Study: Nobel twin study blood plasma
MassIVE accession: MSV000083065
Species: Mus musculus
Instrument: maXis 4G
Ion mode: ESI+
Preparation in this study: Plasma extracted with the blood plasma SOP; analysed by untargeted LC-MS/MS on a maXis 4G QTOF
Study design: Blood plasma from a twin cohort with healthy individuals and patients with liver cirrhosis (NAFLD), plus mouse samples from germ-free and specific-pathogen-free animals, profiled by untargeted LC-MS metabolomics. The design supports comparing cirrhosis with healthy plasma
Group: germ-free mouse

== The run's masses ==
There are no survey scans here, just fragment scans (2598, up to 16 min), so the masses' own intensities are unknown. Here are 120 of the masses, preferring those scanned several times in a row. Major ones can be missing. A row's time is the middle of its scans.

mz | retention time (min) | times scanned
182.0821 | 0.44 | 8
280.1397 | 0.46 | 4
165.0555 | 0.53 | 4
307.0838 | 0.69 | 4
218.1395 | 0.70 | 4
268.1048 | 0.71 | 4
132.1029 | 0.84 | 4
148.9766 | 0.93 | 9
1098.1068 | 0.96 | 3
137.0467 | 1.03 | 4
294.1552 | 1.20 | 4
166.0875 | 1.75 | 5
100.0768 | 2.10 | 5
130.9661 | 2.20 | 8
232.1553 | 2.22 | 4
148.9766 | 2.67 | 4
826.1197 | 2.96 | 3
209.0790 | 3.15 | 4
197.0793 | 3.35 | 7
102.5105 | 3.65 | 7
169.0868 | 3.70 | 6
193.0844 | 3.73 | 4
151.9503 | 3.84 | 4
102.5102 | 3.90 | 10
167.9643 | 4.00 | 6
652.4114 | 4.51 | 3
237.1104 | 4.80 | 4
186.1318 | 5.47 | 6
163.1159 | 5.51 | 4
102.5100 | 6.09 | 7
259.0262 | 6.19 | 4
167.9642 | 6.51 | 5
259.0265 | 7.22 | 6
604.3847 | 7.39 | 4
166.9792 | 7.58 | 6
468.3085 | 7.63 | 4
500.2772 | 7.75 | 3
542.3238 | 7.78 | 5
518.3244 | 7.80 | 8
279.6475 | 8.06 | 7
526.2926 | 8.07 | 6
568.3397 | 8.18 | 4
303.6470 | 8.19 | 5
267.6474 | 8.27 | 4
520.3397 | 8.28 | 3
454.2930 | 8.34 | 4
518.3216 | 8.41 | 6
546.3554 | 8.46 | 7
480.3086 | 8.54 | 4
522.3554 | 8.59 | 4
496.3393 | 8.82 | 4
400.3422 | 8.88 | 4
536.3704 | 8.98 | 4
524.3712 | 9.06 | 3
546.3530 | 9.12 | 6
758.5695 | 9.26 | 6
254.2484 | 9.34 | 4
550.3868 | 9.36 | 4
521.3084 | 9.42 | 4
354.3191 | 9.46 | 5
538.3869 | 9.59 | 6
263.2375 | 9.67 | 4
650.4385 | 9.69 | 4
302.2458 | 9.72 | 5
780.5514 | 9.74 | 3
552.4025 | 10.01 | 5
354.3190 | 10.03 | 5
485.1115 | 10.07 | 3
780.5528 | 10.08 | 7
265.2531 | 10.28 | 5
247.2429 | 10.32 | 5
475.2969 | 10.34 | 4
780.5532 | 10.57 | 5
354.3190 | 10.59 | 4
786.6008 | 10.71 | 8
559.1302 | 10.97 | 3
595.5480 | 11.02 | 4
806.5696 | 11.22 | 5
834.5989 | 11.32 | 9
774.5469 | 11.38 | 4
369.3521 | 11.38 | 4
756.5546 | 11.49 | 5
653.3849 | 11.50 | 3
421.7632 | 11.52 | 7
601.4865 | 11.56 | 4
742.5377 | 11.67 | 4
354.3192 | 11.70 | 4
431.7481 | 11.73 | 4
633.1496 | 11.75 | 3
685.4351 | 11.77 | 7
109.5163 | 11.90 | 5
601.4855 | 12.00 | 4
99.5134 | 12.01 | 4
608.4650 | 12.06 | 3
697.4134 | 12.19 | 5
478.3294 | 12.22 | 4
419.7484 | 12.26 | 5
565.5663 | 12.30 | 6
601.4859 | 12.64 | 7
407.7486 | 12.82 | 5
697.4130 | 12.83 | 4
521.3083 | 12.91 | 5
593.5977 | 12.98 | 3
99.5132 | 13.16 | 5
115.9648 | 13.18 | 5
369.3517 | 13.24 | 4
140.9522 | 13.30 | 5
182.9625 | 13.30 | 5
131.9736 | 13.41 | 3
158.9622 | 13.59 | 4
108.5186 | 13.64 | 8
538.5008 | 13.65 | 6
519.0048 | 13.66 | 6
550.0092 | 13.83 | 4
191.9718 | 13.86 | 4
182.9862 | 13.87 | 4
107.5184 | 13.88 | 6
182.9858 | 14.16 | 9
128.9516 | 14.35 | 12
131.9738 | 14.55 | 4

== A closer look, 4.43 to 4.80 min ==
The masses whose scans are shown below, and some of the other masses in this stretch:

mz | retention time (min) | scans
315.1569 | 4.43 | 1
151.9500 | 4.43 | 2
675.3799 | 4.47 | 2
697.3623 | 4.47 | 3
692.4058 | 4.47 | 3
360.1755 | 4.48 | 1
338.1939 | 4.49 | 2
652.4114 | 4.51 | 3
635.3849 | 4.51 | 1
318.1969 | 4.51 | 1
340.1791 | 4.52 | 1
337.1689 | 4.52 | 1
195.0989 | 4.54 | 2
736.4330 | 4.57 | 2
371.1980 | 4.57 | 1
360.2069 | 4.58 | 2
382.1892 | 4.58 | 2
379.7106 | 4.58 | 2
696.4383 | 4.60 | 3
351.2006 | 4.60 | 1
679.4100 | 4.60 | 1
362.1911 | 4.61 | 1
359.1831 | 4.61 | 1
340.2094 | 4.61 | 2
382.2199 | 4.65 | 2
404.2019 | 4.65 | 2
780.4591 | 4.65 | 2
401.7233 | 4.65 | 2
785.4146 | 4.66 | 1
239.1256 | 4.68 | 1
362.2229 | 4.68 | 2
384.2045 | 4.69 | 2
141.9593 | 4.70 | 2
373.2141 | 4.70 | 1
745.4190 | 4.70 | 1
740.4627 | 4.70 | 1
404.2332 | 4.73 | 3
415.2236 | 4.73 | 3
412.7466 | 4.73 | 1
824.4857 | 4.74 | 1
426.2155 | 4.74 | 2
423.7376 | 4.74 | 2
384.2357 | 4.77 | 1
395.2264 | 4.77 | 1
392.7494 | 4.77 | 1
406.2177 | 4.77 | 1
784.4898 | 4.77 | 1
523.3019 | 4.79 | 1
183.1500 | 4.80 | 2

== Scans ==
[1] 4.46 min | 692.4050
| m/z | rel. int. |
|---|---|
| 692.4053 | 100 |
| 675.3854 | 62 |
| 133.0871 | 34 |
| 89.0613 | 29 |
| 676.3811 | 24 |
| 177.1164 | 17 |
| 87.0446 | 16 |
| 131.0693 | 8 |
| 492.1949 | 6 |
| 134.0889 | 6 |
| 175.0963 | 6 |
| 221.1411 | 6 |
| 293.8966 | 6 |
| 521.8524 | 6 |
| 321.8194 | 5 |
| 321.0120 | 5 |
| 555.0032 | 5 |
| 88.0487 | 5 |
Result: Composition C30H62NO16+; not identified further. A better scan would help confirm this. (p = 0.92)

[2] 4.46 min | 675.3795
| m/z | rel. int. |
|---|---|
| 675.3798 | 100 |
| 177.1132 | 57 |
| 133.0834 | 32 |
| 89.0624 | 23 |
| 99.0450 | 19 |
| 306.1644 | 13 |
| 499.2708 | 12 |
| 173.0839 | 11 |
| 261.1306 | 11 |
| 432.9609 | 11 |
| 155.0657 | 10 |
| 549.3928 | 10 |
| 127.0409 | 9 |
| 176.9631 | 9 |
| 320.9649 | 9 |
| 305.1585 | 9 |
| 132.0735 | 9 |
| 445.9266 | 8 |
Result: Ion formula probably C30H59O16+. A better scan would help confirm this.

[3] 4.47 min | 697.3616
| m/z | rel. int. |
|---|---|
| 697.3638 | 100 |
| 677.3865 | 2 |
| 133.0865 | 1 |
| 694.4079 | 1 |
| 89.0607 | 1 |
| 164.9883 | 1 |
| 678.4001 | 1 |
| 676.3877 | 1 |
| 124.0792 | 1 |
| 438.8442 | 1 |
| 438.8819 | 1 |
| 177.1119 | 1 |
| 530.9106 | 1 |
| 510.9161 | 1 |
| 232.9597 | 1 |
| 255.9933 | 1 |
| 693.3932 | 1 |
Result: Ion formula probably C30H58NaO16+. This ion alone may not settle the call.

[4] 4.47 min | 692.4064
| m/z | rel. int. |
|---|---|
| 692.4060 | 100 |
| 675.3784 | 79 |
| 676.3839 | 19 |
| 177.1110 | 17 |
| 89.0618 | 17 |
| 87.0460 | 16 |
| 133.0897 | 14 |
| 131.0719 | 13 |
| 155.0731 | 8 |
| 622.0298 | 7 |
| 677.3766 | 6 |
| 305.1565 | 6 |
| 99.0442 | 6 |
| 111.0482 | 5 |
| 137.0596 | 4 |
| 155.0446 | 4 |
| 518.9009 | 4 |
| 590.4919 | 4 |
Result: Composition C30H62NO16+; not identified further. A better scan would help confirm this.

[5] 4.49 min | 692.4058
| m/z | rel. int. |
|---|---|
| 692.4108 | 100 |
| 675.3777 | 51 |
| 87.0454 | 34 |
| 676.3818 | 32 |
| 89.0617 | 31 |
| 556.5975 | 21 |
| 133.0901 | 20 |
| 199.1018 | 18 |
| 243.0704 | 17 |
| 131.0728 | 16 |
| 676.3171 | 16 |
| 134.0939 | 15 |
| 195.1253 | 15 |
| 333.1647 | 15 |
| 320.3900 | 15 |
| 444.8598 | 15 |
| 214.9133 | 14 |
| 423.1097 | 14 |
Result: Ion formula probably C30H62NO16+. A better scan would help confirm this.

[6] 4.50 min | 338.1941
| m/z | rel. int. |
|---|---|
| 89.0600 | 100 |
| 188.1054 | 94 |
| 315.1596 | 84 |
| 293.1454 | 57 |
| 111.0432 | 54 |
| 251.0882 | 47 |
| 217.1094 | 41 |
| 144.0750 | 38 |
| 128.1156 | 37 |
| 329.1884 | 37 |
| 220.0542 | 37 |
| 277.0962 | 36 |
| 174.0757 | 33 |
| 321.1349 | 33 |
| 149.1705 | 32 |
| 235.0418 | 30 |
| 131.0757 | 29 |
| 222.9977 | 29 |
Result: Unknown.

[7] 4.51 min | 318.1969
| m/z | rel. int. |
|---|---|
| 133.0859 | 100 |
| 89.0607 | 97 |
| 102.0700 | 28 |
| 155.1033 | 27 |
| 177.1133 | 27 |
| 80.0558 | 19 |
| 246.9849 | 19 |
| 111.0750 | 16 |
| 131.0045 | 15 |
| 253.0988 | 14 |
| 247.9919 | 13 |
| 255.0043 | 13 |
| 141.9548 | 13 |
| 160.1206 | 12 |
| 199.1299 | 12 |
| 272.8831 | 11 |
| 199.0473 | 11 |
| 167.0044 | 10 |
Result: Unassigned.

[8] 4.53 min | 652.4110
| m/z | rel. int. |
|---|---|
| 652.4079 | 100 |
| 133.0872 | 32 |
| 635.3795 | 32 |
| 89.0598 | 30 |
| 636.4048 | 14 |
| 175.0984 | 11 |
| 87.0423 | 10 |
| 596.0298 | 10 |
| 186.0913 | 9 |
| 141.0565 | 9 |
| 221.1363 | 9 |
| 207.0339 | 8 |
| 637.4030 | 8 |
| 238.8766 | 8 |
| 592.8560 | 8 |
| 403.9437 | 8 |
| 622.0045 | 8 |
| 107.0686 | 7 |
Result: Not annotated.

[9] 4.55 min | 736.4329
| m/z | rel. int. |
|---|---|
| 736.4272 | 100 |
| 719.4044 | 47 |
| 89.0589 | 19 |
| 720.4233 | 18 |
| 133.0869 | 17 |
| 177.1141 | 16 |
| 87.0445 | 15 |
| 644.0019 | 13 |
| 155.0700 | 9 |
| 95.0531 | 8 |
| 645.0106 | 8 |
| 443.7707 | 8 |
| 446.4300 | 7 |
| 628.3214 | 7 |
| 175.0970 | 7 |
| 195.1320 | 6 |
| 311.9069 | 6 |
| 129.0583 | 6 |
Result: Unassigned.

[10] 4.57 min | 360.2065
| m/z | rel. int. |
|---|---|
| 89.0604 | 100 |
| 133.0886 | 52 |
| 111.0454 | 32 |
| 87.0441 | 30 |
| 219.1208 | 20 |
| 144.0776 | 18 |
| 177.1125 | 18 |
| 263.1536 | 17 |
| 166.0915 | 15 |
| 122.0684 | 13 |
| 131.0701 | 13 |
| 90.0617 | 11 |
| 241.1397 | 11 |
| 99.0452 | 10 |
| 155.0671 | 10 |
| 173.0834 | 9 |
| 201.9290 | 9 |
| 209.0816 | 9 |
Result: No annotation.

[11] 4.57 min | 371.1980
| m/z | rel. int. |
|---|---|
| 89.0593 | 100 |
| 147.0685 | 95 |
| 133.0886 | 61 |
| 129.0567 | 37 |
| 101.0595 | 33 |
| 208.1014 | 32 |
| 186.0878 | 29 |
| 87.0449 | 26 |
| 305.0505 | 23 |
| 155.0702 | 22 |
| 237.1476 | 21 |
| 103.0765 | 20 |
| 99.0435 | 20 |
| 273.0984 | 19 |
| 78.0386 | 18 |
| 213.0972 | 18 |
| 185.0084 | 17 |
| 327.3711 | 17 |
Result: No annotation.

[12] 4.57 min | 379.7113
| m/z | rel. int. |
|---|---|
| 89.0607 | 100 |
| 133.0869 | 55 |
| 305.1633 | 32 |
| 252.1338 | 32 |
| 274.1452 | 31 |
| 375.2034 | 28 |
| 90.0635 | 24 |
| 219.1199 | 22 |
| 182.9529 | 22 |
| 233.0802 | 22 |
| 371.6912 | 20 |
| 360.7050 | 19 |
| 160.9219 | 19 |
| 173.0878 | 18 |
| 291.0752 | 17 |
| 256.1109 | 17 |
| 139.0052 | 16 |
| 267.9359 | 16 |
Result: Not annotated.

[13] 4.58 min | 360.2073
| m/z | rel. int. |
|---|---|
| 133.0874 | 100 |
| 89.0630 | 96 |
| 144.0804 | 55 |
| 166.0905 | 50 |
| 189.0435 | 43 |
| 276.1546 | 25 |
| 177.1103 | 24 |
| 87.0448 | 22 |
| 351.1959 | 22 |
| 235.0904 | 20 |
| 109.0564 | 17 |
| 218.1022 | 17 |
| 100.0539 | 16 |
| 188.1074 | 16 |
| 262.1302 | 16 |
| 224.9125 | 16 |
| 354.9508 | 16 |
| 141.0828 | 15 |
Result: Unassigned.

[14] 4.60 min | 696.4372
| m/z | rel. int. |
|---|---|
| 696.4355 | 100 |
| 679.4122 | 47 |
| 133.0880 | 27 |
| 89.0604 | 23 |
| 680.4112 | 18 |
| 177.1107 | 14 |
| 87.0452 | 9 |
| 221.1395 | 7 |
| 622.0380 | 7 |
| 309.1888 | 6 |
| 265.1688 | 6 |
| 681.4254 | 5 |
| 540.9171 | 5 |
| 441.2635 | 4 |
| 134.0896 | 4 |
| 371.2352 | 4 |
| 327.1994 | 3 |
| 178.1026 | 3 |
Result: Neutral losses: NH3 to 679.4122.

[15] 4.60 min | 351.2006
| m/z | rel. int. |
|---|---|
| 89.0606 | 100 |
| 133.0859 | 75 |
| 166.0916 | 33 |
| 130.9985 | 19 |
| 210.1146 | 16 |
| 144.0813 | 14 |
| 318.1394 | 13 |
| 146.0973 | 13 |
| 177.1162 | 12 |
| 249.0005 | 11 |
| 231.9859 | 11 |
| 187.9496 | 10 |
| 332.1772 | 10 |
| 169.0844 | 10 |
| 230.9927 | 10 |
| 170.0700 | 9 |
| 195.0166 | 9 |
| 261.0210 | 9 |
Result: Assigned product ions: 133.0859 C6H13O3+, 130.9985 C4H3O5+, 89.0606 C4H9O2+. Ion formula probably C16H31O8+. (p = 0.59)

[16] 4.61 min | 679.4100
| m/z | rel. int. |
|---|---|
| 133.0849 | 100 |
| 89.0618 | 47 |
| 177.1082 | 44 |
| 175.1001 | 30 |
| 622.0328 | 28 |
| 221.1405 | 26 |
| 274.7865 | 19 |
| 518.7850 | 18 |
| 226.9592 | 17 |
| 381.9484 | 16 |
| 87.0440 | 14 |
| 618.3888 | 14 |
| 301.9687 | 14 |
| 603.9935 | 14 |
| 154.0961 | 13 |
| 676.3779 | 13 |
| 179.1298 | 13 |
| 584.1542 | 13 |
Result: Ion formula probably C30H63O16+. A better scan would help confirm this. Some main peaks are unassigned, so the spectrum may be mixed.

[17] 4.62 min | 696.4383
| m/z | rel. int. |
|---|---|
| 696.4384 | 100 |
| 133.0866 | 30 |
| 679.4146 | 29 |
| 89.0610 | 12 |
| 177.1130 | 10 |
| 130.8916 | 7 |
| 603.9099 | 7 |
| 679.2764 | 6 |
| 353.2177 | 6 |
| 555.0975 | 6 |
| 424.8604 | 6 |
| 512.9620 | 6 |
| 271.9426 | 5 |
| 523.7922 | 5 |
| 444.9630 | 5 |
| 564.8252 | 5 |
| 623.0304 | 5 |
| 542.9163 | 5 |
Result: Neutral losses: NH3 to 679.4146. Fragments: 679.4146 C30H63O16+, 133.0866 C6H13O3+. [M+NH4]+ of C30H62O16, probably HO-PEG15-OH, OCCOCCOCCOCCOCCOCCOCCOCCOCCOCCOCCOCCOCCOCCOCCO.

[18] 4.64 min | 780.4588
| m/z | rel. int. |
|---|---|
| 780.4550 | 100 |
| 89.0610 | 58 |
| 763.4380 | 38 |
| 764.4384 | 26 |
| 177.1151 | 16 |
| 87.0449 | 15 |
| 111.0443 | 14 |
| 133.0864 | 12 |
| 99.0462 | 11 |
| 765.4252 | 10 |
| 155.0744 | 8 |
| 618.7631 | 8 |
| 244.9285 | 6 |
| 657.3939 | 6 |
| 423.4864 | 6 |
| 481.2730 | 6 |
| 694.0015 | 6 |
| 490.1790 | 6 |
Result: Neutral losses: NH3 to 763.4380.

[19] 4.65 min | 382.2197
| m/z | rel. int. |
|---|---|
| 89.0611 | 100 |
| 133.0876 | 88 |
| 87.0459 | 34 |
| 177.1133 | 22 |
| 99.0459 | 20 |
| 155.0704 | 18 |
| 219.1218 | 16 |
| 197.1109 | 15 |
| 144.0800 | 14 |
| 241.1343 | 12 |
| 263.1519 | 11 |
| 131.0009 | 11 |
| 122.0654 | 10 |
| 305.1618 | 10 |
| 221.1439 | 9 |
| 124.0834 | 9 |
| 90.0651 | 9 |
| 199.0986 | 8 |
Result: Ion formula probably C18H33NNaO6+. This ion alone may not settle the call. (p = 0.56)

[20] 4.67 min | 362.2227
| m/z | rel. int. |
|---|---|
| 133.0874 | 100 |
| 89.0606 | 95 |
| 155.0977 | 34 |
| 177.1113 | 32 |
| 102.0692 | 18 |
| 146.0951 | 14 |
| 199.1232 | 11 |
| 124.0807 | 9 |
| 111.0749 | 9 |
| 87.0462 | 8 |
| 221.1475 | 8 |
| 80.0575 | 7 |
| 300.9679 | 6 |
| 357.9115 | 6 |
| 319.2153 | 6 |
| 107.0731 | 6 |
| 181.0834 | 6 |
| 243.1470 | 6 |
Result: Unknown.

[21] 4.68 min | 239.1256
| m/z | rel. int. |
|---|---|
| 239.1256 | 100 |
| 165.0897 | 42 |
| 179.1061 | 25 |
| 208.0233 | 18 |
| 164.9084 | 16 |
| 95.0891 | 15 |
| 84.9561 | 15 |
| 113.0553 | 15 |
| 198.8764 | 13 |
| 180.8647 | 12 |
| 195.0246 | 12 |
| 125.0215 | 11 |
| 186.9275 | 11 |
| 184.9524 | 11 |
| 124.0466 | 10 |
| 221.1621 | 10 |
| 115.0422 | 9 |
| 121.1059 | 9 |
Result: Neutral losses: C2H4O2 to 179.1061. Assigned ions: 179.1061 C9H16NaO2+, 165.0897 C8H14NaO2+, 125.0215 C4H6NaO3+. Ion formula probably C11H20NaO4+.

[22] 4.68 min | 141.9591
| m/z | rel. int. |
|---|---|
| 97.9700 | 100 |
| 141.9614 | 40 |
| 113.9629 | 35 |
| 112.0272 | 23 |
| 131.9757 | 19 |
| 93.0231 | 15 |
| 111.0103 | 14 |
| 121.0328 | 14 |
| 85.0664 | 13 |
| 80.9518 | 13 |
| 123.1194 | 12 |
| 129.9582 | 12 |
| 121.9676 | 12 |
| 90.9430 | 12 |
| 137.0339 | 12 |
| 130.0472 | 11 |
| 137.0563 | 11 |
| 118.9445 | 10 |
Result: Neutral losses: CO2 to 97.9700. Ion formula probably C4NO3S+. This ion alone may not settle the call.

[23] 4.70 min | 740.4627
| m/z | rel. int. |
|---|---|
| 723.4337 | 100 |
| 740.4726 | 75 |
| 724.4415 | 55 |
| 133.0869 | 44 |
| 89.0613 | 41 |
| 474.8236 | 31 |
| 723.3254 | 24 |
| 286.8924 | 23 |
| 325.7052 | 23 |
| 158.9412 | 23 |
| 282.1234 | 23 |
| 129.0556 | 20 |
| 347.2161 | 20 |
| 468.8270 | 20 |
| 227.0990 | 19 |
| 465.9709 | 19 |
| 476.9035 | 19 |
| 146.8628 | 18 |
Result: Ion formula probably C32H70NO17+. A better scan would help confirm this. Some main peaks are unassigned, so the spectrum may be mixed.

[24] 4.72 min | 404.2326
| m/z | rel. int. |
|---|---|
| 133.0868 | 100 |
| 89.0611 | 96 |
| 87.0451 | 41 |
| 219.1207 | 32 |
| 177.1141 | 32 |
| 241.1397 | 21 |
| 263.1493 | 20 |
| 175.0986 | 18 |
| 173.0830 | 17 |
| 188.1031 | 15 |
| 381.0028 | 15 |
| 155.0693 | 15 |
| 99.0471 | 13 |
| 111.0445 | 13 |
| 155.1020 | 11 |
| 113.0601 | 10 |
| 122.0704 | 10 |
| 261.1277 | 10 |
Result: No confident match or formula.

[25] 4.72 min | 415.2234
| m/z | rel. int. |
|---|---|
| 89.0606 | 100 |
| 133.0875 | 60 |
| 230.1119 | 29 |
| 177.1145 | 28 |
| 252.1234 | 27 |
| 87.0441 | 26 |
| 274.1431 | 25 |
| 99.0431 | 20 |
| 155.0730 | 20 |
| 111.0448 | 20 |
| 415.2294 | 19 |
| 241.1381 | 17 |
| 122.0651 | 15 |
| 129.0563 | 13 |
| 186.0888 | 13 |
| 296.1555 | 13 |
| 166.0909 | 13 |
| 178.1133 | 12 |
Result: Not annotated.

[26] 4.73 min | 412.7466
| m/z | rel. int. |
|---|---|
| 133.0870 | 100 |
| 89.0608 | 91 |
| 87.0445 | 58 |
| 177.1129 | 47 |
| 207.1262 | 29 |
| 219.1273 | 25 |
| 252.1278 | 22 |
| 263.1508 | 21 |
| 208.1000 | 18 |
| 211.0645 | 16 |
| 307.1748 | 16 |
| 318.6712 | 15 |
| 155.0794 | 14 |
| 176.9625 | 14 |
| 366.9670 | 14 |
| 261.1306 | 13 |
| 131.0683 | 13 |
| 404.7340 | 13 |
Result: No confident match or formula.

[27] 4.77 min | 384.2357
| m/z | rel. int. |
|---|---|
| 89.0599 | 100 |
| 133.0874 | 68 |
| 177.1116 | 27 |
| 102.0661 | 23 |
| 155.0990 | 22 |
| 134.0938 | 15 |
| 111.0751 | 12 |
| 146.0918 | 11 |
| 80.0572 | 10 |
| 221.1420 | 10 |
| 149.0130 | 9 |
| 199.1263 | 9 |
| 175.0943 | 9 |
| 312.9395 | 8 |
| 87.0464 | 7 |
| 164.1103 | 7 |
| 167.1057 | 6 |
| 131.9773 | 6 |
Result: No annotation.

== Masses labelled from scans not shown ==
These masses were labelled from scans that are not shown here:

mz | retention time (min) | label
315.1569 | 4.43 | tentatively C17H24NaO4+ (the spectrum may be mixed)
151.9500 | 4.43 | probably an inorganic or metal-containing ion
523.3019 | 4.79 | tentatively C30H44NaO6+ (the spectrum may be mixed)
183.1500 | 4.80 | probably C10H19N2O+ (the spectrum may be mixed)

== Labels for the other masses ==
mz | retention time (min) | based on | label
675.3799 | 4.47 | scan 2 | tentatively C30H59O16+
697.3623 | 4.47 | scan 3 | tentatively C30H58NaO16+
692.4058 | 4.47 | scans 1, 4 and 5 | probably C30H62NO16+, in a PEG-type series, so probably a contaminant
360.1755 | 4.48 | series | probably a PEG-type polymer or detergent, one of a series with steps of C2H4O
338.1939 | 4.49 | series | probably a PEG-type polymer or detergent, one of a series with steps of C2H4O
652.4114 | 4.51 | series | probably a PEG-type polymer or detergent, one of a series with steps of C2H4O
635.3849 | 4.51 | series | probably a PEG-type polymer or detergent, one of a series with steps of C2H4O
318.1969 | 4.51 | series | probably a PEG-type polymer or detergent, one of a series with steps of C2H4O
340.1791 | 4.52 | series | probably a PEG-type polymer or detergent, one of a series with steps of C2H4O
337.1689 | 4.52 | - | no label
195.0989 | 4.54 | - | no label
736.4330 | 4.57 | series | probably a PEG-type polymer or detergent, one of a series with steps of C2H4O
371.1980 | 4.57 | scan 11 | no label
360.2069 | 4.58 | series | probably a PEG-type polymer or detergent, one of a series with steps of C2H4O
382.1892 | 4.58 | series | probably a PEG-type polymer or detergent, one of a series with steps of C2H4O
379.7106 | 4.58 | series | probably a PEG-type polymer or detergent, one of a series with steps of C2H4O
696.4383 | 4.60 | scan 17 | likely HO-PEG15-OH, C30H62O16 [M+NH4]+, usually a lab contaminant
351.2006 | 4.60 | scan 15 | tentatively C16H31O8+
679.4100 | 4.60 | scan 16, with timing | probably [M+H]+ of the molecule that gives 696.4383 (likely HO-PEG15-OH), usually a lab contaminant
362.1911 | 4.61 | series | probably a PEG-type polymer or detergent, one of a series with steps of C2H4O
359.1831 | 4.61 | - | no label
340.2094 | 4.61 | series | probably a PEG-type polymer or detergent, one of a series with steps of C2H4O
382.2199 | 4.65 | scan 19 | tentatively C18H33NNaO6+, in a PEG-type series, so probably a contaminant
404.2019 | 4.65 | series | probably a PEG-type polymer or detergent, one of a series with steps of C2H4O
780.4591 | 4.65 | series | probably a PEG-type polymer or detergent, one of a series with steps of C2H4O
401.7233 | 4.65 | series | probably a PEG-type polymer or detergent, one of a series with steps of C2H4O
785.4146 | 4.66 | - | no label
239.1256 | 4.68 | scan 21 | tentatively C11H20NaO4+
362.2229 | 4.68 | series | probably a PEG-type polymer or detergent, one of a series with steps of C2H4O
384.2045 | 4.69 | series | probably a PEG-type polymer or detergent, one of a series with steps of C2H4O
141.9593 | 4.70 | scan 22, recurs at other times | tentatively C4NO3S+ (perhaps background, or a peak's tail)
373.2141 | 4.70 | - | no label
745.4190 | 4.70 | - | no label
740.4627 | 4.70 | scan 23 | tentatively C32H70NO17+ (the spectrum may be mixed), in a PEG-type series, so probably a contaminant
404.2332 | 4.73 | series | probably a PEG-type polymer or detergent, one of a series with steps of C2H4O
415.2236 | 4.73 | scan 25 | no label
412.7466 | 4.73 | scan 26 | no label
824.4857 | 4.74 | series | probably a PEG-type polymer or detergent, one of a series with steps of C2H4O
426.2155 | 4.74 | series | probably a PEG-type polymer or detergent, one of a series with steps of C2H4O
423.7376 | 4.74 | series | probably a PEG-type polymer or detergent, one of a series with steps of C2H4O
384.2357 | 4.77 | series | probably a PEG-type polymer or detergent, one of a series with steps of C2H4O
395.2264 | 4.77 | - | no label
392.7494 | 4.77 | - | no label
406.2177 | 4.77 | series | probably a PEG-type polymer or detergent, one of a series with steps of C2H4O
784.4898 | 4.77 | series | probably a PEG-type polymer or detergent, one of a series with steps of C2H4O

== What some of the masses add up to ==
- At 4.60 min, 2 masses probably come from one molecule, likely HO-PEG15-OH (C30H62O16), usually a lab contaminant: 696.4383 [M+NH4]+ and 679.4100 [M+H]+.